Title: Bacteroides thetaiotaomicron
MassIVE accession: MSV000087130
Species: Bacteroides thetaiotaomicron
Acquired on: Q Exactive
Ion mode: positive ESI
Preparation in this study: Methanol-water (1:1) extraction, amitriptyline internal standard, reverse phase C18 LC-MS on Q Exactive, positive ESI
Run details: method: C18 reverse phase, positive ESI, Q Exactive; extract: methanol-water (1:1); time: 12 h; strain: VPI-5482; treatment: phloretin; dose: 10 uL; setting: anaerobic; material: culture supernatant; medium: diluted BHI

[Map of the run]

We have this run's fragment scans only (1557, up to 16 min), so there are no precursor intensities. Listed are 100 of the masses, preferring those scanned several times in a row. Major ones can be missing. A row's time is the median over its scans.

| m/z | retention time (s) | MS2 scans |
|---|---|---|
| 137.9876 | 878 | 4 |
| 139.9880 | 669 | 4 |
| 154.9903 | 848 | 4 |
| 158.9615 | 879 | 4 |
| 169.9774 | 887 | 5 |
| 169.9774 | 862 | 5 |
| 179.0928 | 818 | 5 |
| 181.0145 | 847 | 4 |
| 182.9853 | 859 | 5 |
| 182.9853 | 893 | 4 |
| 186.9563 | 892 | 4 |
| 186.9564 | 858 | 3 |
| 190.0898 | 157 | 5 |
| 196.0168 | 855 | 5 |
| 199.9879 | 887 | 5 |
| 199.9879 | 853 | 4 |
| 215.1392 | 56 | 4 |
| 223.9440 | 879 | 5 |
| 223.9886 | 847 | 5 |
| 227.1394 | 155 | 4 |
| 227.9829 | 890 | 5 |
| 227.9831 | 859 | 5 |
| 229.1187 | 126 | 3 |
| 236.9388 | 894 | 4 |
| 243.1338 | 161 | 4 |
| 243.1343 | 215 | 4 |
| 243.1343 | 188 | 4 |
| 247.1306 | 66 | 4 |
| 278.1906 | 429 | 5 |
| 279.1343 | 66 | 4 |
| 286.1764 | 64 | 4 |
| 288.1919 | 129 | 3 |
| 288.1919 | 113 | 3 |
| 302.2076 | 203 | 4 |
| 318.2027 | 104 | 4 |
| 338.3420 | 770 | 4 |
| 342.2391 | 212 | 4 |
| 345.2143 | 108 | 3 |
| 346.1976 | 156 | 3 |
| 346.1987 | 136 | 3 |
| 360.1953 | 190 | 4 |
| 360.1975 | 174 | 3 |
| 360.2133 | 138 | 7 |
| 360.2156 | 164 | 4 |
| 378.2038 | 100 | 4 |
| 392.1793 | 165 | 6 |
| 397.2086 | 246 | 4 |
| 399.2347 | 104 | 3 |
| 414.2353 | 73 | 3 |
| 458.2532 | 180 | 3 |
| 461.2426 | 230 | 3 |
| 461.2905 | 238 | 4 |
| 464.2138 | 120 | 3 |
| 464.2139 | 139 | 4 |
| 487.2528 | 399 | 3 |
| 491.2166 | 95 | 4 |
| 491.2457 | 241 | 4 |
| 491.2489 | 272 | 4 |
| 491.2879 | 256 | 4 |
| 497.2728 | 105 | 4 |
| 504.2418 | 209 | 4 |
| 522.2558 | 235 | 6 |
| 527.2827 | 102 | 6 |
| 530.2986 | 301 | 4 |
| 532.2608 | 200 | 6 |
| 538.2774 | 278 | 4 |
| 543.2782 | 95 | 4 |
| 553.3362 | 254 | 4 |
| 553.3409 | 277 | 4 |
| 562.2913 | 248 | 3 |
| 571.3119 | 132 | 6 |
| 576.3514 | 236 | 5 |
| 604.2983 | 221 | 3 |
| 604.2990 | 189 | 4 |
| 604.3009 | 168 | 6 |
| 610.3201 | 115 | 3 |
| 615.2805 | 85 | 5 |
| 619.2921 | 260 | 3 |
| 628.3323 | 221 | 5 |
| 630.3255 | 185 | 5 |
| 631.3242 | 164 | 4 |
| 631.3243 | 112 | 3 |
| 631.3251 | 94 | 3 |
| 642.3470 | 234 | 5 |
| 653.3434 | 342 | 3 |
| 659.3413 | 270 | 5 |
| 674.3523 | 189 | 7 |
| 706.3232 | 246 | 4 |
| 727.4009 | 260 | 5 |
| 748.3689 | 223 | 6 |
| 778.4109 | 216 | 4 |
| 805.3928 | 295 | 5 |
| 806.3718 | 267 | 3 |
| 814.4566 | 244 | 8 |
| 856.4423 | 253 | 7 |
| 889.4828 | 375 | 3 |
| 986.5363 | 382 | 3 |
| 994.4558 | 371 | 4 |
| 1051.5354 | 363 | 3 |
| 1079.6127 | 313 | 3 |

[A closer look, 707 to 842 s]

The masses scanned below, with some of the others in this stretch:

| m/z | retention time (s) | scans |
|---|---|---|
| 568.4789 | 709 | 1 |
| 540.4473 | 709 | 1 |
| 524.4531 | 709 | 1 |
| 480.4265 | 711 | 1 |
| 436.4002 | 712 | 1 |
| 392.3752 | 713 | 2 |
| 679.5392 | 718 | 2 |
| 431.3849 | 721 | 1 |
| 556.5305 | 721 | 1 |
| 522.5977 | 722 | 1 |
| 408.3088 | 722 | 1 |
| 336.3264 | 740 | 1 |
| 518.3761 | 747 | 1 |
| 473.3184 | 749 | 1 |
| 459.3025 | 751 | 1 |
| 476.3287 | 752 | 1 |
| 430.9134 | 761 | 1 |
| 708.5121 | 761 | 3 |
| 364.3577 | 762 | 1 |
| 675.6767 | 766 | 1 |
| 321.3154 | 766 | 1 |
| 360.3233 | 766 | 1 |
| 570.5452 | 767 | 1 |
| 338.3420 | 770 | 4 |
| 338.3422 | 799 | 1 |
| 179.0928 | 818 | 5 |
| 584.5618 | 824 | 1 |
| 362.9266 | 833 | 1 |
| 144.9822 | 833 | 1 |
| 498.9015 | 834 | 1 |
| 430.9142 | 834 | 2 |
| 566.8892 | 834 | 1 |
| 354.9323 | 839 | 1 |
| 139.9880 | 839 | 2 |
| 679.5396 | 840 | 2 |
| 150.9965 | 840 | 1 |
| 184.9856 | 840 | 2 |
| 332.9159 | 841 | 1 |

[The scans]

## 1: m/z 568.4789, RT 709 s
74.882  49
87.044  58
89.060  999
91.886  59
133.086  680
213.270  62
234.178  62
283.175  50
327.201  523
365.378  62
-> Ion C30H66NO8+, likely [M+NH4]+ of C30H62O8; structure open. (p = 0.87).
Possible structures for C30H62O8 [M+NH4]+ (probability):
- CCCCCCCCCCCCCCCCOCCOCCOCCOCCOCCOCCOCCO, p=43%
- CCCCCCCCC(CCCCCC)COCCOCCOCCOCCOCCOCCOCCO, p=4%
- something else, p=53%
Assigned peaks:
- 87.044 C4H7O2+
- 283.175 C12H27O7+
- 327.201 C14H31O8+

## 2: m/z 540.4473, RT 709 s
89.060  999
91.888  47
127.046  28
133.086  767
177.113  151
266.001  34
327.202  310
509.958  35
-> [M+NH4]+ of C28H58O8; a weak lead is CCCCCCCCCCCCCCOCCOCCOCCOCCOCCOCCOCCO or something close to it. (p = 0.60). Likely class: Organooxygen compounds.
Assigned peaks:
- 327.202 C14H31O8+

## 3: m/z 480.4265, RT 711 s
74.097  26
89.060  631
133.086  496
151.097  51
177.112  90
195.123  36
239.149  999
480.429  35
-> [M+NH4]+ of C26H54O6; a weak lead is 2-[2-[2-[2-(2-hexadecoxyethoxy)ethoxy]ethoxy]ethoxy]ethanol, CCCCCCCCCCCCCCCCOCCOCCOCCOCCOCCO or something close to it. (p = 0.55). Likely class: Organooxygen compounds.
Assigned peaks:
- 151.097 C6H15O4+
- 239.149 C10H23O6+
- 480.429 precursor

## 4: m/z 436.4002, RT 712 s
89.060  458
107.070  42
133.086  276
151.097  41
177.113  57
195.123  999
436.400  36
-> [M+NH4]+ of C24H50O5; a weak lead is 2-[2-[2-(2-hexadecoxyethoxy)ethoxy]ethoxy]ethanol, CCCCCCCCCCCCCCCCOCCOCCOCCOCCO or something close to it. (p = 0.52). Likely class: Organooxygen compounds.
Assigned peaks:
- 107.070 C4H11O3+
- 151.097 C6H15O4+
- 195.123 C8H19O5+
- 436.400 precursor

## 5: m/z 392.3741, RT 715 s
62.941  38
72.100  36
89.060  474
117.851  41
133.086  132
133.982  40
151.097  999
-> Small ions: 151.097 C6H15O4+, 133.086 C6H13O3+, 89.060 C4H9O2+.

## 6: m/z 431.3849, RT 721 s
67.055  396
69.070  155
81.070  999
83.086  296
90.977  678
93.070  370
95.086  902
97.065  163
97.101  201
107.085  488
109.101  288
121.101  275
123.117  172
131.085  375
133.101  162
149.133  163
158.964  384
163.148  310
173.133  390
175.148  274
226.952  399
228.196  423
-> Small ions: 173.133 C13H17+, 163.148 C12H19+, 149.133 C11H17+, 133.101 C10H13+, 131.085 C10H11+, 123.117 C9H15+, 121.101 C9H13+, 109.101 C8H13+, 107.085 C8H11+, 97.101 C7H13+, 97.065 C6H9O+, 95.086 C7H11+, 93.070 C7H9+, 83.086 C6H11+, 81.070 C6H9+, 69.070 C5H9+, 67.055 C5H7+.

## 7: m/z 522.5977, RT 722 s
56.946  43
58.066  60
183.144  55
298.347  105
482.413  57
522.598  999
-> Ion formula C36H76N+; adduct and structure open.

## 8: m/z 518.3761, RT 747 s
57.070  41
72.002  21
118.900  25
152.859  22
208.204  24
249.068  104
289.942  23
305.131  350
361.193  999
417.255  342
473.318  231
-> Candidate ion formulas, none certain: C31H53NO3P+ 0.23. Neutral losses: C2H7N to 473.318.

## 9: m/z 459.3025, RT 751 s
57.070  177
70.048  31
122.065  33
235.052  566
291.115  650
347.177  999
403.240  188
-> Ion C28H44O3P+, likely [M+H]+ of C28H43O3P; structure open. (p = 0.89). Likely class: Benzene and substituted derivatives.
Possible structures for C28H43O3P [M+H]+ (probability):
- bis(2,4-ditert-butylphenyl) hydrogen phosphite, CC(C)(C)c1ccc(OP(O)Oc2ccc(C(C)(C)C)cc2C(C)(C)C)c(C(C)(C)C)c1, p=49%
- bis(3,5-ditert-butylphenyl) hydrogen phosphite, CC(C)(C)c1cc(OP(O)Oc2cc(C(C)(C)C)cc(C(C)(C)C)c2)cc(C(C)(C)C)c1, p=3%
- bis(3,4-ditert-butylphenyl) hydrogen phosphite, CC(C)(C)c1ccc(OP(O)Oc2ccc(C(C)(C)C)c(C(C)(C)C)c2)cc1C(C)(C)C, p=3%
- something else, p=45%
Assigned peaks:
- 57.070 C4H9+
- 235.052 C12H12O3P+
- 291.115 C16H20O3P+
- 347.177 C20H28O3P+
- 403.240 C24H36O3P+ loss of C4H8

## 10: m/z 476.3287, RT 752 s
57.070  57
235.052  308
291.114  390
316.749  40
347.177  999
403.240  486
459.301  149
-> Elutes with scan 9, and together they fit one molecule, C28H43O3P, as [M+H]+ there and [M+NH4]+ here. [M+NH4]+ of C28H43O3P; best candidate, uncertain: bis(2,4-ditert-butylphenyl) hydrogen phosphite, CC(C)(C)c1ccc(OP(O)Oc2ccc(C(C)(C)C)cc2C(C)(C)C)c(C(C)(C)C)c1. (p = 0.57). Likely class: Benzene and substituted derivatives.
Possible structures for C28H43O3P [M+NH4]+ (probability):
- bis(2,4-ditert-butylphenyl) hydrogen phosphite, CC(C)(C)c1ccc(OP(O)Oc2ccc(C(C)(C)C)cc2C(C)(C)C)c(C(C)(C)C)c1, p=57%
- something else, p=43%
Assigned peaks:
- 57.070 C4H9+
- 235.052 C12H12O3P+
- 291.114 C16H20O3P+
- 347.177 C20H28O3P+
- 403.240 C24H36O3P+ loss of C4H11N

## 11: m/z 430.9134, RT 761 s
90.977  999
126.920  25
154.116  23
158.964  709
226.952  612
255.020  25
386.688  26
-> Reads as salt cluster ion. (p = 0.84)

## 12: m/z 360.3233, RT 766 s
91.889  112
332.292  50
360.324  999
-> Ion formula C22H43NNaO+; adduct and structure open. Another ion of the same compound would help confirm this.

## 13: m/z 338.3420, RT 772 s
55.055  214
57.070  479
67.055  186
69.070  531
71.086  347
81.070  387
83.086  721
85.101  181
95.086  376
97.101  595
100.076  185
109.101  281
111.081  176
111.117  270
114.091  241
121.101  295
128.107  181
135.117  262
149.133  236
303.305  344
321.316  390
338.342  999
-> C22H43NO, seen as [M+H]+: FA 22:1 amide. Class: fatty acid amide.
Assigned peaks:
- 55.055 C4H7+
- 57.070 C4H9+
- 67.055 C5H7+
- 69.070 C5H9+
- 71.086 C5H11+
- 81.070 C6H9+
- 83.086 C6H11+
- 85.101 C6H13+
- 95.086 C7H11+
- 97.101 C7H13+
- 100.076 C5H10NO+
- 109.101 C8H13+
- 111.081 C7H11O+
- 111.117 C8H15+
- 114.091 C6H12NO+
- 121.101 C9H13+
- 128.107 C7H14NO+
- 135.117 C10H15+
- 149.133 C11H17+
- 303.305 C22H39+ loss of H2O + NH3
- 321.316 C22H41O+ loss of NH3
- 338.342 precursor

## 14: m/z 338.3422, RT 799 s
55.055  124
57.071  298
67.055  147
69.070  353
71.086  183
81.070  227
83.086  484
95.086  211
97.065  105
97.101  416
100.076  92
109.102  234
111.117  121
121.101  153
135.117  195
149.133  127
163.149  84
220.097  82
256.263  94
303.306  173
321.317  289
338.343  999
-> Tentatively the lipid FA 22:1 amide (C22H43NO, [M+H]+). (p = 0.56).
Assigned peaks:
- 55.055 C4H7+
- 57.071 C4H9+
- 67.055 C5H7+
- 69.070 C5H9+
- 71.086 C5H11+
- 81.070 C6H9+
- 83.086 C6H11+
- 95.086 C7H11+
- 97.065 C6H9O+
- 97.101 C7H13+
- 100.076 C5H10NO+
- 109.102 C8H13+
- 111.117 C8H15+
- 121.101 C9H13+
- 135.117 C10H15+
- 149.133 C11H17+
- 163.149 C12H19+
- 256.263 C16H34NO+ loss of C6H10
- 338.343 precursor

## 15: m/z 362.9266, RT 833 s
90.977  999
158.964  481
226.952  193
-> Reads as salt cluster ion. (p = 0.80)

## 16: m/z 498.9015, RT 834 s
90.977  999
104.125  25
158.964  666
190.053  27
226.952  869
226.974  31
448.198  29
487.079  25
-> Reads as salt cluster ion. (p = 0.96)

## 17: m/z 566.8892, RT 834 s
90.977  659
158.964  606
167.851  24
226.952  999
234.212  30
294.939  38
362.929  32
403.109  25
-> Reads as salt cluster ion. (p = 0.80)

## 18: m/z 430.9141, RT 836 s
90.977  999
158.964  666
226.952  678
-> Reads as salt cluster ion. (p = 0.84)

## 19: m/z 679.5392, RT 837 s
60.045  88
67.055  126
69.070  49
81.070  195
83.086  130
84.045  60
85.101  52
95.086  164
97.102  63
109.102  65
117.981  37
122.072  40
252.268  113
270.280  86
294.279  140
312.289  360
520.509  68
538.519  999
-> Tentatively the lipid PE-Cer 34:0;O3 (C36H75N2O7P, [M+H]+). (p = 0.52).
Assigned peaks:
- 60.045 C2H6NO+
- 67.055 C5H7+
- 69.070 C5H9+
- 81.070 C6H9+
- 83.086 C6H11+
- 84.045 C4H6NO+
- 85.101 C6H13+
- 95.086 C7H11+
- 97.102 C7H13+
- 109.102 C8H13+
- 252.268 C17H34N+
- 270.280 C17H36NO+
- 294.279 C19H36NO+
- 312.289 C19H38NO2+
- 520.509 C34H66NO2+
- 538.519 C34H68NO3+

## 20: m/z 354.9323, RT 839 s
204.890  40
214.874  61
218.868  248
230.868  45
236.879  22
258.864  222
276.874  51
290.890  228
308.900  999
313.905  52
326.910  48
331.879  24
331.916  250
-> Reads as inorganic or metal-containing ion. (p = 0.80)

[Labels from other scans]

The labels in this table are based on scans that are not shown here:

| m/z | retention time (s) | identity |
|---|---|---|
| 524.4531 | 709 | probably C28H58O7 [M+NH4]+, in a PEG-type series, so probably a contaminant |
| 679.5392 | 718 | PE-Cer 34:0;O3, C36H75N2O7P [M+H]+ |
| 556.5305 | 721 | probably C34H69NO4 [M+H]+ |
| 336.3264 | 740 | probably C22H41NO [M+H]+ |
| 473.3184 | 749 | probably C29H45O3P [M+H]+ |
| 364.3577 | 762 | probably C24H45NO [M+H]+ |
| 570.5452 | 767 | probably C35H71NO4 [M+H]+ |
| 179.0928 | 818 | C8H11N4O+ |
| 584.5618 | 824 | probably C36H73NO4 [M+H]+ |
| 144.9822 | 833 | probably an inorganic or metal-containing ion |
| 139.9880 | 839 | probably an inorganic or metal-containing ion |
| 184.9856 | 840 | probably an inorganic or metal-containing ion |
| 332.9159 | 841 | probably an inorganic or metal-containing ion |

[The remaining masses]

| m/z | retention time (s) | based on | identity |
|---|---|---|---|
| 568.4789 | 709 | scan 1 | probably C30H62O8 [M+NH4]+, in a PEG-type series, so probably a contaminant |
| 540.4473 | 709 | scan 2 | tentatively CCCCCCCCCCCCCCOCCOCCOCCOCCOCCOCCOCCO or an isomer, C28H58O8 [M+NH4]+, usually a lab contaminant |
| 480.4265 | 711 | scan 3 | tentatively 2-[2-[2-[2-(2-hexadecoxyethoxy)ethoxy]ethoxy]ethoxy]ethanol or an isomer, C26H54O6 [M+NH4]+, usually a lab contaminant |
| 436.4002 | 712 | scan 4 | tentatively 2-[2-[2-(2-hexadecoxyethoxy)ethoxy]ethoxy]ethanol or an isomer, C24H50O5 [M+NH4]+, usually a lab contaminant |
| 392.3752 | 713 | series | probably a PEG-type polymer or detergent, one of a series with steps of C2H4O |
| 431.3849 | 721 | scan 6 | no label |
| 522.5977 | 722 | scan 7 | probably C36H76N+ |
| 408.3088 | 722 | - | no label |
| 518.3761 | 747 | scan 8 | no label |
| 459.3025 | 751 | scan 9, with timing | probably [M+H]+ of the molecule that gives 476.3287 (C28H43O3P), usually a lab contaminant |
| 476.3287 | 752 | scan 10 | tentatively bis(2,4-ditert-butylphenyl) hydrogen phosphite, C28H43O3P [M+NH4]+, usually a lab contaminant |
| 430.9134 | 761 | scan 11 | probably a salt cluster ion |
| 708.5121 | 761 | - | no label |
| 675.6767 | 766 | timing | probably [2M+H]+ of the molecule that gives 338.3420 (putatively FA 22:1 amide), usually a lab contaminant |
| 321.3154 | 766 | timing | probably [M+H-NH3]+ of the molecule that gives 338.3420 (putatively FA 22:1 amide), usually a lab contaminant |
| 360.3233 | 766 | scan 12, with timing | probably [M+Na]+ of the molecule that gives 338.3420 (putatively FA 22:1 amide), usually a lab contaminant |
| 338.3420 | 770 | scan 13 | putatively FA 22:1 amide, C22H43NO [M+H]+, usually a lab contaminant |
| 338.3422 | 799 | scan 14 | tentatively FA 22:1 amide, C22H43NO [M+H]+, usually a lab contaminant |
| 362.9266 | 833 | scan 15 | probably a salt cluster ion |
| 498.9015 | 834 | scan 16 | probably a salt cluster ion |
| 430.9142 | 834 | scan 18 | probably a salt cluster ion |
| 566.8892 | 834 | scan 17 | probably a salt cluster ion |
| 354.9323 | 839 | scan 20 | probably an inorganic or metal-containing ion |
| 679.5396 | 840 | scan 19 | tentatively PE-Cer 34:0;O3, C36H75N2O7P [M+H]+ |
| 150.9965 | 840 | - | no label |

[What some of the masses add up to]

- At 752 s, 2 masses probably come from one molecule, tentatively bis(2,4-ditert-butylphenyl) hydrogen phosphite (C28H43O3P), usually a lab contaminant: 476.3287 [M+NH4]+ and 459.3025 [M+H]+.
- At 770 s, 4 masses probably come from one molecule, putatively FA 22:1 amide (C22H43NO), usually a lab contaminant: 338.3420 [M+H]+, 360.3233 [M+Na]+, 675.6767 [2M+H]+ and 321.3154 [M+H-NH3]+.